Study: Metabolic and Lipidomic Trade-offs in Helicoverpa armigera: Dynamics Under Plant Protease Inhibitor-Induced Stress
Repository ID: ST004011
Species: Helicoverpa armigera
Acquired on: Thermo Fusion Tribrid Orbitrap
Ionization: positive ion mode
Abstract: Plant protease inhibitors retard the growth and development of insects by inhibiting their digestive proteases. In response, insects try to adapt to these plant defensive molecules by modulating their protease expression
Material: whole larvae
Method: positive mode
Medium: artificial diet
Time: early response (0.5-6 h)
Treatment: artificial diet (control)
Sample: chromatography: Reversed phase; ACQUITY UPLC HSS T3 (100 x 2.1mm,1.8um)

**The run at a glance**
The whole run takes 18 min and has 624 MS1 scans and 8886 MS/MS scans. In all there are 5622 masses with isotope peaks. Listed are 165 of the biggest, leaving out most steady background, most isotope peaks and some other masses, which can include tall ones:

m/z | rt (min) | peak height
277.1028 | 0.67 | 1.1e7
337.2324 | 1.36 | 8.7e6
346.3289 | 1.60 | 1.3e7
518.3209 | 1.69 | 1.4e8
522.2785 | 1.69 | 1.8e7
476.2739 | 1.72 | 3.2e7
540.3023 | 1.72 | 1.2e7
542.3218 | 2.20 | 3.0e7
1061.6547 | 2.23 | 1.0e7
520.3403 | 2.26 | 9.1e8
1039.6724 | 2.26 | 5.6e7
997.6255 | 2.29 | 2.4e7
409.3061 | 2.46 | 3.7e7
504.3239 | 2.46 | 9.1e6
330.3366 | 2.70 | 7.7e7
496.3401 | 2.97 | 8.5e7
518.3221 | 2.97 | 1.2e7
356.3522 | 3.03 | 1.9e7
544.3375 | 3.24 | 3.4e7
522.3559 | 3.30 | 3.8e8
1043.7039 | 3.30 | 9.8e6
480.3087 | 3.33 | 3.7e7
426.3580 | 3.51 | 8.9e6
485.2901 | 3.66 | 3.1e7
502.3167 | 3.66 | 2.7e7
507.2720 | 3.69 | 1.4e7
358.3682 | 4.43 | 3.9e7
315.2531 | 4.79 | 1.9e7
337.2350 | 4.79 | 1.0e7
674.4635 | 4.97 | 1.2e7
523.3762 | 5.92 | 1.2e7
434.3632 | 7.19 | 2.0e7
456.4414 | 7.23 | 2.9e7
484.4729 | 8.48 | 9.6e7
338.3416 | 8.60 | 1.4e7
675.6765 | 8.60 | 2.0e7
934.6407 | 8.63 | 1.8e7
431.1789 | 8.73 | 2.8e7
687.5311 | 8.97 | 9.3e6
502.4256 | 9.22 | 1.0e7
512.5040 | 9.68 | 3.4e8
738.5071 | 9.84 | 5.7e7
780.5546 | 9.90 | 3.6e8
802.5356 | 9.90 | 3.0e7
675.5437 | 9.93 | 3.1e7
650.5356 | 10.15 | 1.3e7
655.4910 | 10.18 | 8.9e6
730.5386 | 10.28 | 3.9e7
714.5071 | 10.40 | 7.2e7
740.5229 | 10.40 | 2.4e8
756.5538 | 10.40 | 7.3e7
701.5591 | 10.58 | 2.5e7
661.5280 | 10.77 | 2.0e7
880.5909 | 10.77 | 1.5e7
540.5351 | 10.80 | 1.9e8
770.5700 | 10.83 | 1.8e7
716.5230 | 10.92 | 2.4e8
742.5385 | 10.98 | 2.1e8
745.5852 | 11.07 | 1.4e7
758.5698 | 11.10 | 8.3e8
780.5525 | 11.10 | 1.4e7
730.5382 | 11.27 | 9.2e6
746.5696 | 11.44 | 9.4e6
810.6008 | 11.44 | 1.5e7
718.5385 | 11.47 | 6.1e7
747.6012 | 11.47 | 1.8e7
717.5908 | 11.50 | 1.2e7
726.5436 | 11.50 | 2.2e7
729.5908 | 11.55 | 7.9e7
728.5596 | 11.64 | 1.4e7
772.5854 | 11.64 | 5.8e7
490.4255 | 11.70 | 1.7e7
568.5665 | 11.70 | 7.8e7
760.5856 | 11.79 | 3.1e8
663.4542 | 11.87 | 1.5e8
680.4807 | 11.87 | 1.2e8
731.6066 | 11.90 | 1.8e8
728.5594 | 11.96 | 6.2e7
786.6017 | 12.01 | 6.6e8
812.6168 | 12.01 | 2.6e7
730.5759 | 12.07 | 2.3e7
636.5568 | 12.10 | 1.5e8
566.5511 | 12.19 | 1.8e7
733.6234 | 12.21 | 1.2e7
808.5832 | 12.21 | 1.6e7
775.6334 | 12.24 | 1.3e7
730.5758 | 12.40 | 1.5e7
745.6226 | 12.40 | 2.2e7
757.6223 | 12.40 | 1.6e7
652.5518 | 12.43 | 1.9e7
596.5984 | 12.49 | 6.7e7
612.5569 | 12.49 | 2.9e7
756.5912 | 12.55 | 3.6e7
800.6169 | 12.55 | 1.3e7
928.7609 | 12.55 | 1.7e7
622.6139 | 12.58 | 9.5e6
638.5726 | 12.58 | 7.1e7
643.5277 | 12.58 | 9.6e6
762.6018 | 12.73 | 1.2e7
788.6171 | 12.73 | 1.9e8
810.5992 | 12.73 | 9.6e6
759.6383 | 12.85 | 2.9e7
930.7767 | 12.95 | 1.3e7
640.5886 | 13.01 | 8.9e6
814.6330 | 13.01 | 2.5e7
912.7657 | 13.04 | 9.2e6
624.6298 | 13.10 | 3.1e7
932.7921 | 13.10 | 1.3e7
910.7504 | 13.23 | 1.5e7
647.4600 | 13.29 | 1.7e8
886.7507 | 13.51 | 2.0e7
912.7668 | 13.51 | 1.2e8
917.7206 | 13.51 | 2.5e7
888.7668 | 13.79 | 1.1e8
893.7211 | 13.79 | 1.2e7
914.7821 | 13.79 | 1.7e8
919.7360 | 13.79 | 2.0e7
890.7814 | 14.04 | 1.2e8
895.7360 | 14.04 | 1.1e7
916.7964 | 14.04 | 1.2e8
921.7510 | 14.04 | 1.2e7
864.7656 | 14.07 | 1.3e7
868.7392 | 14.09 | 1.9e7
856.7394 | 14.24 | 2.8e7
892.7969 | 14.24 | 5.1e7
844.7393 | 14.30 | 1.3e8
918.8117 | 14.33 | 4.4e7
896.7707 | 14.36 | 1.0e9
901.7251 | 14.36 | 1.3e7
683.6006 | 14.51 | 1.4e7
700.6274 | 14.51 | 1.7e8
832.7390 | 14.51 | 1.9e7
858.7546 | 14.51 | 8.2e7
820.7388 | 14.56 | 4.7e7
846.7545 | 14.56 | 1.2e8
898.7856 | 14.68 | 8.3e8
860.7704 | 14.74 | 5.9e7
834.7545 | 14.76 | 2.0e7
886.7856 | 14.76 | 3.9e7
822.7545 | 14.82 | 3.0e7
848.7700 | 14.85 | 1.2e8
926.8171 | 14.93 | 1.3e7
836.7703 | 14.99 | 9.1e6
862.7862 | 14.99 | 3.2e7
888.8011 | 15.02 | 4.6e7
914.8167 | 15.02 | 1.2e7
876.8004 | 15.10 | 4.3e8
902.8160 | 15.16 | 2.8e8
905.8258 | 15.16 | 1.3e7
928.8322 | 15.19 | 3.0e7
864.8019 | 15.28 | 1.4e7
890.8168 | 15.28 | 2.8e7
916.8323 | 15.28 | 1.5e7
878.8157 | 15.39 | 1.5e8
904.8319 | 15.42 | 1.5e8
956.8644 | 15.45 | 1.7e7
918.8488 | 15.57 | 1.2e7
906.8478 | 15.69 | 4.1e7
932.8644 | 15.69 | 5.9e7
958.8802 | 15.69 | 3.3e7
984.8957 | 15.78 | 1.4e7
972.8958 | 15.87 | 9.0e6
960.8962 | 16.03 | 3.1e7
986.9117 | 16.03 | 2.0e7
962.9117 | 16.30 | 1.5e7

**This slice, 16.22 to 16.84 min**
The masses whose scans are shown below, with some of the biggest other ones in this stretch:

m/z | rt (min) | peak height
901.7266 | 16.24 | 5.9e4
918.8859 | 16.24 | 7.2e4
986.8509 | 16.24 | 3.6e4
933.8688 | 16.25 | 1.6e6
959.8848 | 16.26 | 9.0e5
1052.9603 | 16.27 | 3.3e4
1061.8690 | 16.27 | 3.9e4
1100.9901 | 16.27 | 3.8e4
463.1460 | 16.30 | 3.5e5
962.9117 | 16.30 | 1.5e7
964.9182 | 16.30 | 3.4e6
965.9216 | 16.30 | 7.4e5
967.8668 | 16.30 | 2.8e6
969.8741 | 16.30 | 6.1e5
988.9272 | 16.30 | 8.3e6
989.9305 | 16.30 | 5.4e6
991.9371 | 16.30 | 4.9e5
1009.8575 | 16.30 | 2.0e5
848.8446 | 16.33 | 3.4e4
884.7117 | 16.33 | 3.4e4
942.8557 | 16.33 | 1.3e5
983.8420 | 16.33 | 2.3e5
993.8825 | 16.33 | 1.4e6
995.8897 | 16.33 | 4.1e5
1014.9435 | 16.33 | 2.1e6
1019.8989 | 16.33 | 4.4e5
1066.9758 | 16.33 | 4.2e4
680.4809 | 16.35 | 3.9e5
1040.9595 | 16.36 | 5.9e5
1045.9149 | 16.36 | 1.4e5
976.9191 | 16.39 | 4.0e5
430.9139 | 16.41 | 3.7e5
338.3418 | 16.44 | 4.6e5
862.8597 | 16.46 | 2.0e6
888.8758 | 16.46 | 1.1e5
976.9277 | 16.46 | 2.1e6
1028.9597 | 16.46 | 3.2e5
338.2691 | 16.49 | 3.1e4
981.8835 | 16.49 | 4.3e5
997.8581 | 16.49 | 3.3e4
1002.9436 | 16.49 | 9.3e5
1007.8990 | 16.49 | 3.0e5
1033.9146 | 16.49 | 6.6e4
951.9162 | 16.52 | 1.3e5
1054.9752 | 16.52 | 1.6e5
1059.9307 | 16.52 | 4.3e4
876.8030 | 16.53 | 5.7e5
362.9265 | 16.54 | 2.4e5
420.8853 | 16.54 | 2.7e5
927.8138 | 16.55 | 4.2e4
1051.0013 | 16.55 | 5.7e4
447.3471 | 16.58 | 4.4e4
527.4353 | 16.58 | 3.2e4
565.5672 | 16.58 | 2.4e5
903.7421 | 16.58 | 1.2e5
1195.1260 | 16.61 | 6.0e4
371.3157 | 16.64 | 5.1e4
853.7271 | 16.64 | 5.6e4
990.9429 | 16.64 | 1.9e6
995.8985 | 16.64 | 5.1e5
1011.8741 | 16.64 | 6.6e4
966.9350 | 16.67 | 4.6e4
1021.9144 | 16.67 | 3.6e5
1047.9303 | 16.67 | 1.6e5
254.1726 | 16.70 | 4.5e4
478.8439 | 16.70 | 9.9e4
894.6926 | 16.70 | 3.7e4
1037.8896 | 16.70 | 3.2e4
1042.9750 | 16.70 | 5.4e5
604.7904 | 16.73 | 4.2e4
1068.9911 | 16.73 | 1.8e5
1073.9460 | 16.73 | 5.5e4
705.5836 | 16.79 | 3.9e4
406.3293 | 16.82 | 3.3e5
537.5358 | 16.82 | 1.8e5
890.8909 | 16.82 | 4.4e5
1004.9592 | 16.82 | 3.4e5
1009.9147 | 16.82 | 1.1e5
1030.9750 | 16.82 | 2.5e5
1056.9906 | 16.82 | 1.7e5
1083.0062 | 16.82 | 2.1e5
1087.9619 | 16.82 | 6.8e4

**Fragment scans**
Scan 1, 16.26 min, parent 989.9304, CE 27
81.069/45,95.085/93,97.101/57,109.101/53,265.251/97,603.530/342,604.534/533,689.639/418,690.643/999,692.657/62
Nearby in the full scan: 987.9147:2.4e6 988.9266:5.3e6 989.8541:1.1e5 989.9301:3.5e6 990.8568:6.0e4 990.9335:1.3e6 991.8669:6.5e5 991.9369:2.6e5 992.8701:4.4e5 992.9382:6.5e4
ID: Composition C63H122NO6+; not identified further. What was isolated is the M+1 isotope of that ion.

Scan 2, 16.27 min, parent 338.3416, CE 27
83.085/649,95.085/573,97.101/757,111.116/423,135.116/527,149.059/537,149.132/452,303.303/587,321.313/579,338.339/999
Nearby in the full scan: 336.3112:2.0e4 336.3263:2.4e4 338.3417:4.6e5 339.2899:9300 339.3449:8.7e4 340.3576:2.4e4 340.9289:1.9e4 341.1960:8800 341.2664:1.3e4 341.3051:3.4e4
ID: C22H44NO+; most likely C22H43NO as [M+H]+. No structure assigned. Class: Fatty Acyls.
Peaks:
- m/z 338.339 C22H44NO+ (precursor)
- m/z 321.313 C22H41O+ (loss of NH3)
- m/z 303.303 C22H39+ (loss of H2O + NH3)
- m/z 149.132 C11H17+
- m/z 135.116 C10H15+
- m/z 111.116 C8H15+
- m/z 97.101 C7H13+
- m/z 95.085 C7H11+
- m/z 83.085 C6H11+

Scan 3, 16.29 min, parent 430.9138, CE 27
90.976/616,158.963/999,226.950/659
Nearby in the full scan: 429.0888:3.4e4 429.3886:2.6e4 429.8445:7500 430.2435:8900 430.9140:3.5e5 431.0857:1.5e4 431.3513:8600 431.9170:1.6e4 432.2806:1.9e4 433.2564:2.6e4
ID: Reads as salt cluster ion.

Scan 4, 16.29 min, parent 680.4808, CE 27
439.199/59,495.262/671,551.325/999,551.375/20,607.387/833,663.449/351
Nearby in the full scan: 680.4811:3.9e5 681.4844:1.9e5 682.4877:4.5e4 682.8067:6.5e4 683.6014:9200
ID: Likely Tris(2,4-di-tert-butylphenyl)phosphate, CC(C)(C)c1ccc(OP(=O)(Oc2ccc(C(C)(C)C)cc2C(C)(C)C)Oc2ccc(C(C)(C)C)cc2C(C)(C)C)c(C(C)(C)C)c1 or a close isomer (C42H63O4P, [M+NH4]+). Class: Organic phosphoric acids and derivatives.
Peaks:
- m/z 663.449 C42H64O4P+ (loss of NH3)
- m/z 607.387 C38H56O4P+ (loss of C4H11N)
- m/z 551.325 C34H48O4P+
- m/z 495.262 C30H40O4P+
- m/z 439.199 C26H32O4P+
Structure candidates for C42H63O4P [M+NH4]+, most likely first:
- Tris(2,4-di-tert-butylphenyl)phosphate, CC(C)(C)c1ccc(OP(=O)(Oc2ccc(C(C)(C)C)cc2C(C)(C)C)Oc2ccc(C(C)(C)C)cc2C(C)(C)C)c(C(C)(C)C)c1: 0.41
- tris(3,5-ditert-butylphenyl) phosphate, CC(C)(C)c1cc(OP(=O)(Oc2cc(C(C)(C)C)cc(C(C)(C)C)c2)Oc2cc(C(C)(C)C)cc(C(C)(C)C)c2)cc(C(C)(C)C)c1: 0.04
- something else: 0.55

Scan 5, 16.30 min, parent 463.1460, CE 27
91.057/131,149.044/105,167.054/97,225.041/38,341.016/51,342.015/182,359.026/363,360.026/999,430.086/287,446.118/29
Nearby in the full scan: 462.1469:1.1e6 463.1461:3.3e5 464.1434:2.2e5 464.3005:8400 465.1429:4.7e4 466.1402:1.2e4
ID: Reads as siloxane background ion. This scan alone may not settle the call.

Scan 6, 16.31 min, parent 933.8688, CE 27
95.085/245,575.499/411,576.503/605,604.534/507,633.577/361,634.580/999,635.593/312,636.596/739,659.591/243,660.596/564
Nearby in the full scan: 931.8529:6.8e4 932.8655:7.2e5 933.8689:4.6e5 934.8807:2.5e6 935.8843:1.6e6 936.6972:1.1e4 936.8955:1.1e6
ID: Composition C59H114NO6+; not identified further. What was isolated is the M+1 isotope of that ion.

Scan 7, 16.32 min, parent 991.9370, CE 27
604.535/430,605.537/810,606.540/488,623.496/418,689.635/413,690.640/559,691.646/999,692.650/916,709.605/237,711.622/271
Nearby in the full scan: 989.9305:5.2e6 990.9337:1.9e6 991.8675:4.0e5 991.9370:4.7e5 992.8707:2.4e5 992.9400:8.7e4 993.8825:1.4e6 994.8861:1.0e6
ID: Composition C62H123N2O6+; not identified further. This ion alone may not settle the call.
Peaks:
- m/z 711.622 C42H83N2O6+
- m/z 709.605 C42H81N2O6+
- m/z 692.650 C44H86NO4+
- m/z 689.635 C40H85N2O6+
- m/z 606.540 C38H72NO4+

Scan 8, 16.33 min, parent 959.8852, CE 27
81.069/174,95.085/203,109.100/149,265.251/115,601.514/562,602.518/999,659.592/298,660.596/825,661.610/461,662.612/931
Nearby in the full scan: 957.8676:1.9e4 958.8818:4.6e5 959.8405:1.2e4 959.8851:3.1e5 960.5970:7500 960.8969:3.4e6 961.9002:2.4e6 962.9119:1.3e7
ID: Composition C61H116NO6+; not identified further. What was isolated is the M+1 isotope of that ion.

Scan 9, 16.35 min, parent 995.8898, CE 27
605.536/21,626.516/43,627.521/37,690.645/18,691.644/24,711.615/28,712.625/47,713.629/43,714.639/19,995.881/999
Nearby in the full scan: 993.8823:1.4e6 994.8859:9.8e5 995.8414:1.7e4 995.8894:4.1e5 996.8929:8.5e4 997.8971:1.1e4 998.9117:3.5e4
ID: Best ion formula, uncertain: C63H118NaO6+. What was isolated is the M+2 isotope of that ion.

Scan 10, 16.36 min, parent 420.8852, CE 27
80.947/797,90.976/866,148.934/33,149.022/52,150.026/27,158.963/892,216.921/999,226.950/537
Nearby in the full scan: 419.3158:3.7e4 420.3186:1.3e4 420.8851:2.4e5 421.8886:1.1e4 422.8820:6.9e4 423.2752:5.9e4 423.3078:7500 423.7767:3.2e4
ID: Reads as inorganic or metal-containing ion.

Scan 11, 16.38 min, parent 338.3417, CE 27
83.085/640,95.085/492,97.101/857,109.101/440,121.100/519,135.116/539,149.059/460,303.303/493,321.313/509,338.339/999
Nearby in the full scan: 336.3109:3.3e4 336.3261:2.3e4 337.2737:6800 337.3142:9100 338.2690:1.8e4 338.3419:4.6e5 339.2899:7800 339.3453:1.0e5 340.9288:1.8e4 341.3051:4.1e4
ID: C22H44NO+; most likely C22H43NO as [M+H]+. No structure assigned. Class: Fatty Acyls.
Peaks:
- m/z 338.339 C22H44NO+ (precursor)
- m/z 321.313 C22H41O+ (loss of NH3)
- m/z 303.303 C22H39+ (loss of H2O + NH3)
- m/z 135.116 C10H15+
- m/z 121.100 C9H13+
- m/z 109.101 C8H13+
- m/z 97.101 C7H13+
- m/z 95.085 C7H11+
- m/z 83.085 C6H11+

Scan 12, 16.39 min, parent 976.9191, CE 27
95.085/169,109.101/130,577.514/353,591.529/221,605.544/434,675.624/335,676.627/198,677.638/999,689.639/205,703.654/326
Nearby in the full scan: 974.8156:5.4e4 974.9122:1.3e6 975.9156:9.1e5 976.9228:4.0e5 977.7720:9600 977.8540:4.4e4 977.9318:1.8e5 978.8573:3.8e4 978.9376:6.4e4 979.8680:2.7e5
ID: Best ion formula, uncertain: C62H120NO6+.

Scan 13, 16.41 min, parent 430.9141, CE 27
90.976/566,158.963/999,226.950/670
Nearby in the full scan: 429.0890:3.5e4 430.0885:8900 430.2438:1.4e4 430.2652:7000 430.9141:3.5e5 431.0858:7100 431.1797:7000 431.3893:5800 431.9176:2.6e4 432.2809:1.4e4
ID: Reads as salt cluster ion.

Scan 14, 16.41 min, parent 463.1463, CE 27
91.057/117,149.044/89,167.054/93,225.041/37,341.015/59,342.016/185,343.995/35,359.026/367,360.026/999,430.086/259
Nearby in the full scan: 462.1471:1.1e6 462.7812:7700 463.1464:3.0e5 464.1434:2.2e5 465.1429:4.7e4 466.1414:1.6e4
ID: Reads as siloxane background ion.

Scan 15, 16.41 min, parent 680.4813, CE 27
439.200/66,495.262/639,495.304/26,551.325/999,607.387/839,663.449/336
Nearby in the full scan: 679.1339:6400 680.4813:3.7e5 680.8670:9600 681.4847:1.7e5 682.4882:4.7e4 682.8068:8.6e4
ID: Likely Tris(2,4-di-tert-butylphenyl)phosphate, CC(C)(C)c1ccc(OP(=O)(Oc2ccc(C(C)(C)C)cc2C(C)(C)C)Oc2ccc(C(C)(C)C)cc2C(C)(C)C)c(C(C)(C)C)c1 or a close isomer (C42H63O4P, [M+NH4]+). Class: Organic phosphoric acids and derivatives.
Peaks:
- m/z 663.449 C42H64O4P+ (loss of NH3)
- m/z 607.387 C38H56O4P+ (loss of C4H11N)
- m/z 551.325 C34H48O4P+
- m/z 495.262 C30H40O4P+
- m/z 439.200 C26H32O4P+
Structure candidates for C42H63O4P [M+NH4]+, most likely first:
- Tris(2,4-di-tert-butylphenyl)phosphate, CC(C)(C)c1ccc(OP(=O)(Oc2ccc(C(C)(C)C)cc2C(C)(C)C)Oc2ccc(C(C)(C)C)cc2C(C)(C)C)c(C(C)(C)C)c1: 0.41
- tris(3,5-ditert-butylphenyl) phosphate, CC(C)(C)c1cc(OP(=O)(Oc2cc(C(C)(C)C)cc(C(C)(C)C)c2)Oc2cc(C(C)(C)C)cc(C(C)(C)C)c2)cc(C(C)(C)C)c1: 0.04
- something else: 0.55

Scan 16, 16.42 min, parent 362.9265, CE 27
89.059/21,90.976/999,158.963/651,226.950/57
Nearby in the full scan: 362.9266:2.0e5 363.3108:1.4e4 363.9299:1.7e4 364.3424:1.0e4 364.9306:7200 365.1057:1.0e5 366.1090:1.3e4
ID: Reads as salt cluster ion.

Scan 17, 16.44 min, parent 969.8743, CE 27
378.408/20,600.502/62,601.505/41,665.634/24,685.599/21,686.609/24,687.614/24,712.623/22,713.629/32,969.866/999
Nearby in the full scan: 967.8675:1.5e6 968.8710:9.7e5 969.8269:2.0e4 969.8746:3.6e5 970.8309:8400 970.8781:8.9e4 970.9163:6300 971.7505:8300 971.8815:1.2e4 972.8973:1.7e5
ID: Composition C61H116NaO6+; not identified further. What was isolated is the M+2 isotope of that ion.

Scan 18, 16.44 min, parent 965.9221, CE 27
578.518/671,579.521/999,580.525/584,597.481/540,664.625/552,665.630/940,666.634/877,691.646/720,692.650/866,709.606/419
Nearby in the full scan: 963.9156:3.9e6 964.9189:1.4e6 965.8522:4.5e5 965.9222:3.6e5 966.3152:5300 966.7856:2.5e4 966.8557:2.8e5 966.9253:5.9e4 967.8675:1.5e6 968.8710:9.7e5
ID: Composition C60H121N2O6+; not identified further. This ion alone may not settle the call. The spectrum may be mixed.

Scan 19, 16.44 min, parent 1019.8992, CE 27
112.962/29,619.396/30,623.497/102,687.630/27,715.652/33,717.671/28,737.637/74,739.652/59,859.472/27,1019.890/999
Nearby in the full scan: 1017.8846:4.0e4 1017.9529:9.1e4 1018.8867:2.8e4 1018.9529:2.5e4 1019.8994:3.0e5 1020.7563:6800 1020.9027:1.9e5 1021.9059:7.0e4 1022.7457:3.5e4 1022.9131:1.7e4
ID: Best ion formula, uncertain: C65H120NaO6+.
Peaks:
- m/z 1019.890 C65H120NaO6+ (precursor)
- m/z 739.652 C47H88NaO4+
- m/z 737.637 C47H86NaO4+
- m/z 715.652 C45H88NaO4+
- m/z 623.497 C39H68NaO4+

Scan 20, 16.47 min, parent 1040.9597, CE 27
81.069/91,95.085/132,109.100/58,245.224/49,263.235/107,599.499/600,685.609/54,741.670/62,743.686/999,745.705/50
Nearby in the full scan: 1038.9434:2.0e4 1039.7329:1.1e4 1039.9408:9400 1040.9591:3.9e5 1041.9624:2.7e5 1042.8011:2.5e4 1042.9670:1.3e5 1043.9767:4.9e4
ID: Best ion formula, uncertain: C67H126NO6+.
Peaks:
- m/z 745.705 C49H93O4+
- m/z 743.686 C49H91O4+
- m/z 741.670 C49H89O4+
- m/z 685.609 C45H81O4+
- m/z 599.499 C39H67O4+
- m/z 263.235 C18H31O+
- m/z 245.224 C18H29+
- m/z 109.100 C8H13+
- m/z 95.085 C7H11+
- m/z 81.069 C6H9+

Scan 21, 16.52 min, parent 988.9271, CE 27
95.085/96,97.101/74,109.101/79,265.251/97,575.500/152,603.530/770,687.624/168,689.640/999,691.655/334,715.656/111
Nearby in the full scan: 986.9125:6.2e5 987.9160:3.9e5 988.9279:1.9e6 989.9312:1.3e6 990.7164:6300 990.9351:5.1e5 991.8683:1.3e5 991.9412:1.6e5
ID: Level 3: TG 60:2 | C63H118O6 | [M+NH4]+. Sum composition; the individual chains are not resolved.
Peaks:
- m/z 715.656 C47H87O4+
- m/z 691.655 C45H87O4+
- m/z 689.640 C45H85O4+
- m/z 687.624 C45H83O4+
- m/z 603.530 C39H71O4+
- m/z 575.500 C37H67O4+
- m/z 265.251 C18H33O+
- m/z 109.101 C8H13+
- m/z 97.101 C7H13+
- m/z 95.085 C7H11+

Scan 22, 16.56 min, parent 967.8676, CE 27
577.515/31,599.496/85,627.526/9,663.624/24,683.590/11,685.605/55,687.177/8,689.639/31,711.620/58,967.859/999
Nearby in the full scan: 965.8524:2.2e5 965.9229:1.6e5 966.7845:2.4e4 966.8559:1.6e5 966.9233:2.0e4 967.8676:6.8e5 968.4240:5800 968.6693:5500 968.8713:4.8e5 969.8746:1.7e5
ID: Best ion formula, uncertain: C61H116NaO6+.
Peaks:
- m/z 967.859 C61H116NaO6+ (precursor)
- m/z 711.620 C45H84NaO4+
- m/z 685.605 C43H82NaO4+
- m/z 683.590 C43H80NaO4+
- m/z 599.496 C37H68NaO4+

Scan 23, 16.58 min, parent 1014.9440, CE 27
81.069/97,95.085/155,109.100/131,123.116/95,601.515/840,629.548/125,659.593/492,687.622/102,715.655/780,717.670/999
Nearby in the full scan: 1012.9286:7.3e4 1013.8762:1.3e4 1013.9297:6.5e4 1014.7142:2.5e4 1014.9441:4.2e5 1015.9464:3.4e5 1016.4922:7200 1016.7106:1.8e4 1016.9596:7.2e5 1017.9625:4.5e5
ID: triacylglycerol; TG 62:3; C65H120O6; [M+NH4]+. Only the total of carbons and double bonds is known.
Peaks:
- m/z 717.670 C47H89O4+
- m/z 715.655 C47H87O4+
- m/z 687.622 C45H83O4+
- m/z 659.593 C43H79O4+
- m/z 629.548 C41H73O4+
- m/z 601.515 C39H69O4+
- m/z 123.116 C9H15+
- m/z 109.100 C8H13+
- m/z 95.085 C7H11+
- m/z 81.069 C6H9+

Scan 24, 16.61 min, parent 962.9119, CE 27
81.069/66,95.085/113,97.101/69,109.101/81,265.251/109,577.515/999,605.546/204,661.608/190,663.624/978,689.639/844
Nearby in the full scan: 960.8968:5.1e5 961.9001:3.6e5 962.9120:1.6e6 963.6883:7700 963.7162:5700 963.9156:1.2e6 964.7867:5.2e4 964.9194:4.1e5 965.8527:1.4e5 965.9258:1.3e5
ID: Appears at about the same time as scan 22, and the two masses fit one molecule, C61H116O6, as [M+Na]+ there and [M+NH4]+ here. Level 3: TG 58:1 | C61H116O6 | [M+NH4]+.
Peaks:
- m/z 689.639 C45H85O4+
- m/z 663.624 C43H83O4+
- m/z 661.608 C43H81O4+
- m/z 605.546 C39H73O4+
- m/z 577.515 C37H69O4+
- m/z 265.251 C18H33O+
- m/z 109.101 C8H13+
- m/z 97.101 C7H13+
- m/z 95.085 C7H11+
- m/z 81.069 C6H9+

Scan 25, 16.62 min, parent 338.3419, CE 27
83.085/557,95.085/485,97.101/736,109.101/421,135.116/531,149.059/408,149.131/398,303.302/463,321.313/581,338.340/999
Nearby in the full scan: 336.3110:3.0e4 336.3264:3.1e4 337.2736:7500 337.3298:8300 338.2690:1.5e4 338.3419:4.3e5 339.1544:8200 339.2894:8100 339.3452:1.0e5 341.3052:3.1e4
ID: Composition C22H44NO+; not identified further. Class: Fatty Acyls.
Peaks:
- m/z 338.340 C22H44NO+ (precursor)
- m/z 321.313 C22H41O+ (loss of NH3)
- m/z 303.302 C22H39+ (loss of H2O + NH3)
- m/z 149.131 C11H17+
- m/z 135.116 C10H15+
- m/z 109.101 C8H13+
- m/z 97.101 C7H13+
- m/z 95.085 C7H11+
- m/z 83.085 C6H11+

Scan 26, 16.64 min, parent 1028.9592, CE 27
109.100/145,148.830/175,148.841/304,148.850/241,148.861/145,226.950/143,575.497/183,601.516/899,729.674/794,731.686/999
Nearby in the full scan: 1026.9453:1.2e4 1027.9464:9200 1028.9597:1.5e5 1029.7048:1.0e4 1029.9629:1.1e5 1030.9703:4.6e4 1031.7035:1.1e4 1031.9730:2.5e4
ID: Best ion formula, uncertain: C66H126NO6+.
Peaks:
- m/z 731.686 C48H91O4+
- m/z 729.674 C48H89O4+
- m/z 601.516 C39H69O4+
- m/z 109.100 C8H13+

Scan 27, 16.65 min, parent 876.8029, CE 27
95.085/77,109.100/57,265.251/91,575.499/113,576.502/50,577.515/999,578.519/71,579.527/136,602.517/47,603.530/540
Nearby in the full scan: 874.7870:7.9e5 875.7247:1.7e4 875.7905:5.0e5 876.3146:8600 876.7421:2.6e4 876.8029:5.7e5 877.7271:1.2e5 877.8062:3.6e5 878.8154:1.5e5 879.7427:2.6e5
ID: [M+NH4]+ of TG 52:2, C55H102O6 (rule-based lipid annotation). Only the total of carbons and double bonds is known.
Peaks:
- m/z 603.530 C39H71O4+
- m/z 577.515 C37H69O4+
- m/z 575.499 C37H67O4+
- m/z 265.251 C18H33O+
- m/z 109.100 C8H13+
- m/z 95.085 C7H11+

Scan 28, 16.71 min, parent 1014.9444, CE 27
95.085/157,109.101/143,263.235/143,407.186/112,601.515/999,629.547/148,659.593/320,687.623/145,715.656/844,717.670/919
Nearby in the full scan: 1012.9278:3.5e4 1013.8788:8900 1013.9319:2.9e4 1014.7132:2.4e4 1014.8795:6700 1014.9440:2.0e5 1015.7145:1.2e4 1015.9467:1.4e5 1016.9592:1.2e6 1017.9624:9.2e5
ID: [M+NH4]+ of TG 62:3, C65H120O6 (rule-based lipid annotation).
Peaks:
- m/z 717.670 C47H89O4+
- m/z 715.656 C47H87O4+
- m/z 687.623 C45H83O4+
- m/z 659.593 C43H79O4+
- m/z 629.547 C41H73O4+
- m/z 601.515 C39H69O4+
- m/z 263.235 C18H31O+
- m/z 109.101 C8H13+
- m/z 95.085 C7H11+

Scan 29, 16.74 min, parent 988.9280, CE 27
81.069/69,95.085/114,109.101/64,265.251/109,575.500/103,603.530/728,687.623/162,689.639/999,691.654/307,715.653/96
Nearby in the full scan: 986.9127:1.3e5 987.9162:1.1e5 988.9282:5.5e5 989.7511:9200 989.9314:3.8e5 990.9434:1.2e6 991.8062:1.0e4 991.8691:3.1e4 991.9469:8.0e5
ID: Lipid: TG 60:2 (C63H118O6, [M+NH4]+). Sum composition; the individual chains are not resolved.
Peaks:
- m/z 715.653 C47H87O4+
- m/z 691.654 C45H87O4+
- m/z 689.639 C45H85O4+
- m/z 687.623 C45H83O4+
- m/z 603.530 C39H71O4+
- m/z 575.500 C37H67O4+
- m/z 265.251 C18H33O+
- m/z 109.101 C8H13+
- m/z 95.085 C7H11+
- m/z 81.069 C6H9+

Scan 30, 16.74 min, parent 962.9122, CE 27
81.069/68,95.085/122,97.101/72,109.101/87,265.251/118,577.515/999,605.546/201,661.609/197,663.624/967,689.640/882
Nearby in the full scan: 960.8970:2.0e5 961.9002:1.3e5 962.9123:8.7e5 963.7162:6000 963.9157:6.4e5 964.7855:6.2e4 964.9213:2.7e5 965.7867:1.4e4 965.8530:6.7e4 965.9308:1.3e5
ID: Appears at about the same time as scan 22, and the two masses fit one molecule, C61H116O6, as [M+Na]+ there and [M+NH4]+ here. [M+NH4]+ of TG 58:1, C61H116O6 (rule-based lipid annotation).
Peaks:
- m/z 689.640 C45H85O4+
- m/z 663.624 C43H83O4+
- m/z 661.609 C43H81O4+
- m/z 605.546 C39H73O4+
- m/z 577.515 C37H69O4+
- m/z 265.251 C18H33O+
- m/z 109.101 C8H13+
- m/z 97.101 C7H13+
- m/z 95.085 C7H11+
- m/z 81.069 C6H9+

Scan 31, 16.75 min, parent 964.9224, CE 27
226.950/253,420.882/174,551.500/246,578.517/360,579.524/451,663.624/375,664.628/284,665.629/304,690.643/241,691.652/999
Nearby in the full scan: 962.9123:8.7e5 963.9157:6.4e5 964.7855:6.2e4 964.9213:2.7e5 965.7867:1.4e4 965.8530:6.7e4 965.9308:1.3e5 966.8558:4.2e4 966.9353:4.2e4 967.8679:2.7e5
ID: The ion is best explained as C61H122NO6+.
Peaks:
- m/z 663.624 C43H83O4+
- m/z 551.500 C35H67O4+

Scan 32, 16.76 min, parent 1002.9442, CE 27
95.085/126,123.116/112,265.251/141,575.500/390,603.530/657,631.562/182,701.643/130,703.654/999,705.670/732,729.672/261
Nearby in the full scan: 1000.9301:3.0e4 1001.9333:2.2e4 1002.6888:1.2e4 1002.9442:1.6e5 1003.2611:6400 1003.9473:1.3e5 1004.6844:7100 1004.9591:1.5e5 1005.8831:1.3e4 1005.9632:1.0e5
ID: triacylglycerol; TG 61:2; C64H120O6; [M+NH4]+.
Peaks:
- m/z 729.672 C48H89O4+
- m/z 705.670 C46H89O4+
- m/z 703.654 C46H87O4+
- m/z 631.562 C41H75O4+
- m/z 603.530 C39H71O4+
- m/z 575.500 C37H67O4+
- m/z 265.251 C18H33O+
- m/z 123.116 C9H15+
- m/z 95.085 C7H11+

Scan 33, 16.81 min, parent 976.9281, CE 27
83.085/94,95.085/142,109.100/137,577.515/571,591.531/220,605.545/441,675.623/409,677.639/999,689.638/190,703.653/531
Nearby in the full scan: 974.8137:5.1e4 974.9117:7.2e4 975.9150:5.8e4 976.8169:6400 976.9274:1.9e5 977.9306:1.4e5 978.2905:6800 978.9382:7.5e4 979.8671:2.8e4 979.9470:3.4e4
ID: Level 3: TG 59:1 | C62H118O6 | [M+NH4]+.
Peaks:
- m/z 703.653 C46H87O4+
- m/z 689.638 C45H85O4+
- m/z 677.639 C44H85O4+
- m/z 675.623 C44H83O4+
- m/z 605.545 C39H73O4+
- m/z 591.531 C38H71O4+
- m/z 577.515 C37H69O4+
- m/z 109.100 C8H13+
- m/z 95.085 C7H11+
- m/z 83.085 C6H11+

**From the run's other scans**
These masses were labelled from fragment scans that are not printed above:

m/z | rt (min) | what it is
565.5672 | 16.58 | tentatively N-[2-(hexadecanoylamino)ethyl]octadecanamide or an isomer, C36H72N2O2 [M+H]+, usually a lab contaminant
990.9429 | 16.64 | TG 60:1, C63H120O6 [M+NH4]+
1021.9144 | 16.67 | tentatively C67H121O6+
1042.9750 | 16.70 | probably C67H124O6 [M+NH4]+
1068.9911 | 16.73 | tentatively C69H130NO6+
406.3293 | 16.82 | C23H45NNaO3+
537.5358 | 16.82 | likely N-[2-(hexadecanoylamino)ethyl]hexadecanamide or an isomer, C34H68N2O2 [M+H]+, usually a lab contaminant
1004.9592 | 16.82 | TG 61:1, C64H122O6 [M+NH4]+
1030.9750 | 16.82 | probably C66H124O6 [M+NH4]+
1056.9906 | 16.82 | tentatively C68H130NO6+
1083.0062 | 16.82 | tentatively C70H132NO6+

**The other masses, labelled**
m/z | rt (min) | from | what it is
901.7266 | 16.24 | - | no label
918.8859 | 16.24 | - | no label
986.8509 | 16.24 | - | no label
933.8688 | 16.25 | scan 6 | perhaps an isotope peak of C59H114NO6+
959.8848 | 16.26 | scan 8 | perhaps an isotope peak of C61H116NO6+
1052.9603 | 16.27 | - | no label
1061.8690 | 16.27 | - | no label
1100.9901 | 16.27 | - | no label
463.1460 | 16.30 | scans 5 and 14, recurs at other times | probably a siloxane background ion (perhaps background, or a peak's tail)
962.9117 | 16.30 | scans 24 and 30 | TG 58:1, C61H116O6 [M+NH4]+
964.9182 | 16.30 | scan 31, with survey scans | probably an isotope peak of 962.9117, and not the ion that its scan alone suggests
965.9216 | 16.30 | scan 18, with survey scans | probably an isotope peak of 962.9117, and not the ion that its scan alone suggests
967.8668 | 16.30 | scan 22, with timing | probably [M+Na]+ of the molecule that gives 962.9117 (TG 58:1)
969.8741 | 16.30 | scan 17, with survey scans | probably an isotope peak of 967.8668
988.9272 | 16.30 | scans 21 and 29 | TG 60:2, C63H118O6 [M+NH4]+
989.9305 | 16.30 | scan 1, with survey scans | probably an isotope peak of 988.9272
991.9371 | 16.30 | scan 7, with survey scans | probably an isotope peak of 988.9272, and not the ion that its scan alone suggests
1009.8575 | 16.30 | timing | probably [M+K]+ of the molecule that gives 988.9272 (TG 60:2)
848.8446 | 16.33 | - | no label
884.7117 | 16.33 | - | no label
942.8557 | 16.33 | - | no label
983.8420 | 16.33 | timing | probably [M+K]+ of the molecule that gives 962.9117 (TG 58:1)
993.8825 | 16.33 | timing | probably [M+Na]+ of the molecule that gives 988.9272 (TG 60:2)
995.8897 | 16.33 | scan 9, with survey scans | probably an isotope peak of 993.8825
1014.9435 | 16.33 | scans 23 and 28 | TG 62:3, C65H120O6 [M+NH4]+
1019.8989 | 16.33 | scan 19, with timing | probably [M+Na]+ of the molecule that gives 1014.9435 (TG 62:3)
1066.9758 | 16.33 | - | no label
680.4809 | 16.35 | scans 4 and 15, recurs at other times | likely Tris(2,4-di-tert-butylphenyl)phosphate or an isomer, C42H63O4P [M+NH4]+, usually a lab contaminant (perhaps background, or a peak's tail)
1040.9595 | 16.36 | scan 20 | tentatively C67H126NO6+
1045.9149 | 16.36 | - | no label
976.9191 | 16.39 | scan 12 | perhaps an isotope peak of C62H120NO6+
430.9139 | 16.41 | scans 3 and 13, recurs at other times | probably a salt cluster ion (perhaps background, or a peak's tail)
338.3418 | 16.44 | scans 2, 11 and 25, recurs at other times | probably C22H43NO [M+H]+ (perhaps background, or a peak's tail)
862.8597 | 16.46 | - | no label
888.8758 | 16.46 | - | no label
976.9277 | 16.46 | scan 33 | TG 59:1, C62H118O6 [M+NH4]+
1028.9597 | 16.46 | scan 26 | tentatively C66H126NO6+
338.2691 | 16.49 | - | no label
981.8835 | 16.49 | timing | probably [M+Na]+ of the molecule that gives 976.9277 (TG 59:1)
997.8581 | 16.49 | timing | probably [M+K]+ of the molecule that gives 976.9277 (TG 59:1)
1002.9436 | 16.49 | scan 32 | TG 61:2, C64H120O6 [M+NH4]+
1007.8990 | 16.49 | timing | probably [M+Na]+ of the molecule that gives 1002.9436 (TG 61:2)
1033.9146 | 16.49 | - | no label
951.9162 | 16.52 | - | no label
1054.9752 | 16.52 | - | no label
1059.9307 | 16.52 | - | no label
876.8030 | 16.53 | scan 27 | TG 52:2, C55H102O6 [M+NH4]+
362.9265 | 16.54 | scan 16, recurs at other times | probably a salt cluster ion (perhaps background, or a peak's tail)
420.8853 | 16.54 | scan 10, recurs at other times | probably an inorganic or metal-containing ion (perhaps background, or a peak's tail)
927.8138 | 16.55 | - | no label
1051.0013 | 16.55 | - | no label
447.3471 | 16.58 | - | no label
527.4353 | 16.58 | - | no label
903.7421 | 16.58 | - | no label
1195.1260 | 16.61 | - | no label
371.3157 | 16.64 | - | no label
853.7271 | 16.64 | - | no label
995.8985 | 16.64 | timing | probably [M+Na]+ of the molecule that gives 990.9429 (TG 60:1)
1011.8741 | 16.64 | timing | probably [M+K]+ of the molecule that gives 990.9429 (TG 60:1)
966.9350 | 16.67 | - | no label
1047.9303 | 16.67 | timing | probably [M+Na]+ of the molecule that gives 1042.9750 (C67H124O6)
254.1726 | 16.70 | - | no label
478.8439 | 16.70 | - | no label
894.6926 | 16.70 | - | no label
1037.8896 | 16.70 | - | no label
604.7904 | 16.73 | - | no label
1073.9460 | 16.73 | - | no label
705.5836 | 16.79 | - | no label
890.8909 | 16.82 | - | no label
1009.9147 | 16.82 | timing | probably [M+Na]+ of the molecule that gives 1004.9592 (TG 61:1)
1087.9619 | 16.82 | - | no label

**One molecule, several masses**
- At 16.30 min, 3 masses probably come from one molecule, TG 58:1 (C61H116O6): 962.9117 [M+NH4]+, 967.8668 [M+Na]+ and 983.8420 [M+K]+.
- At 16.30 min, 3 masses probably come from one molecule, TG 60:2 (C63H118O6): 988.9272 [M+NH4]+, 993.8825 [M+Na]+ and 1009.8575 [M+K]+.
- At 16.33 min, 2 masses probably come from one molecule, TG 62:3 (C65H120O6): 1014.9435 [M+NH4]+ and 1019.8989 [M+Na]+.
- At 16.46 min, 3 masses probably come from one molecule, TG 59:1 (C62H118O6): 976.9277 [M+NH4]+, 981.8835 [M+Na]+ and 997.8581 [M+K]+.
- At 16.49 min, 2 masses probably come from one molecule, TG 61:2 (C64H120O6): 1002.9436 [M+NH4]+ and 1007.8990 [M+Na]+.
- At 16.64 min, 3 masses probably come from one molecule, TG 60:1 (C63H120O6): 990.9429 [M+NH4]+, 995.8985 [M+Na]+ and 1011.8741 [M+K]+.
- At 16.70 min, 2 masses probably come from one molecule, C67H124O6: 1042.9750 [M+NH4]+ and 1047.9303 [M+Na]+.
- At 16.82 min, 2 masses probably come from one molecule, TG 61:1 (C64H122O6): 1004.9592 [M+NH4]+ and 1009.9147 [M+Na]+.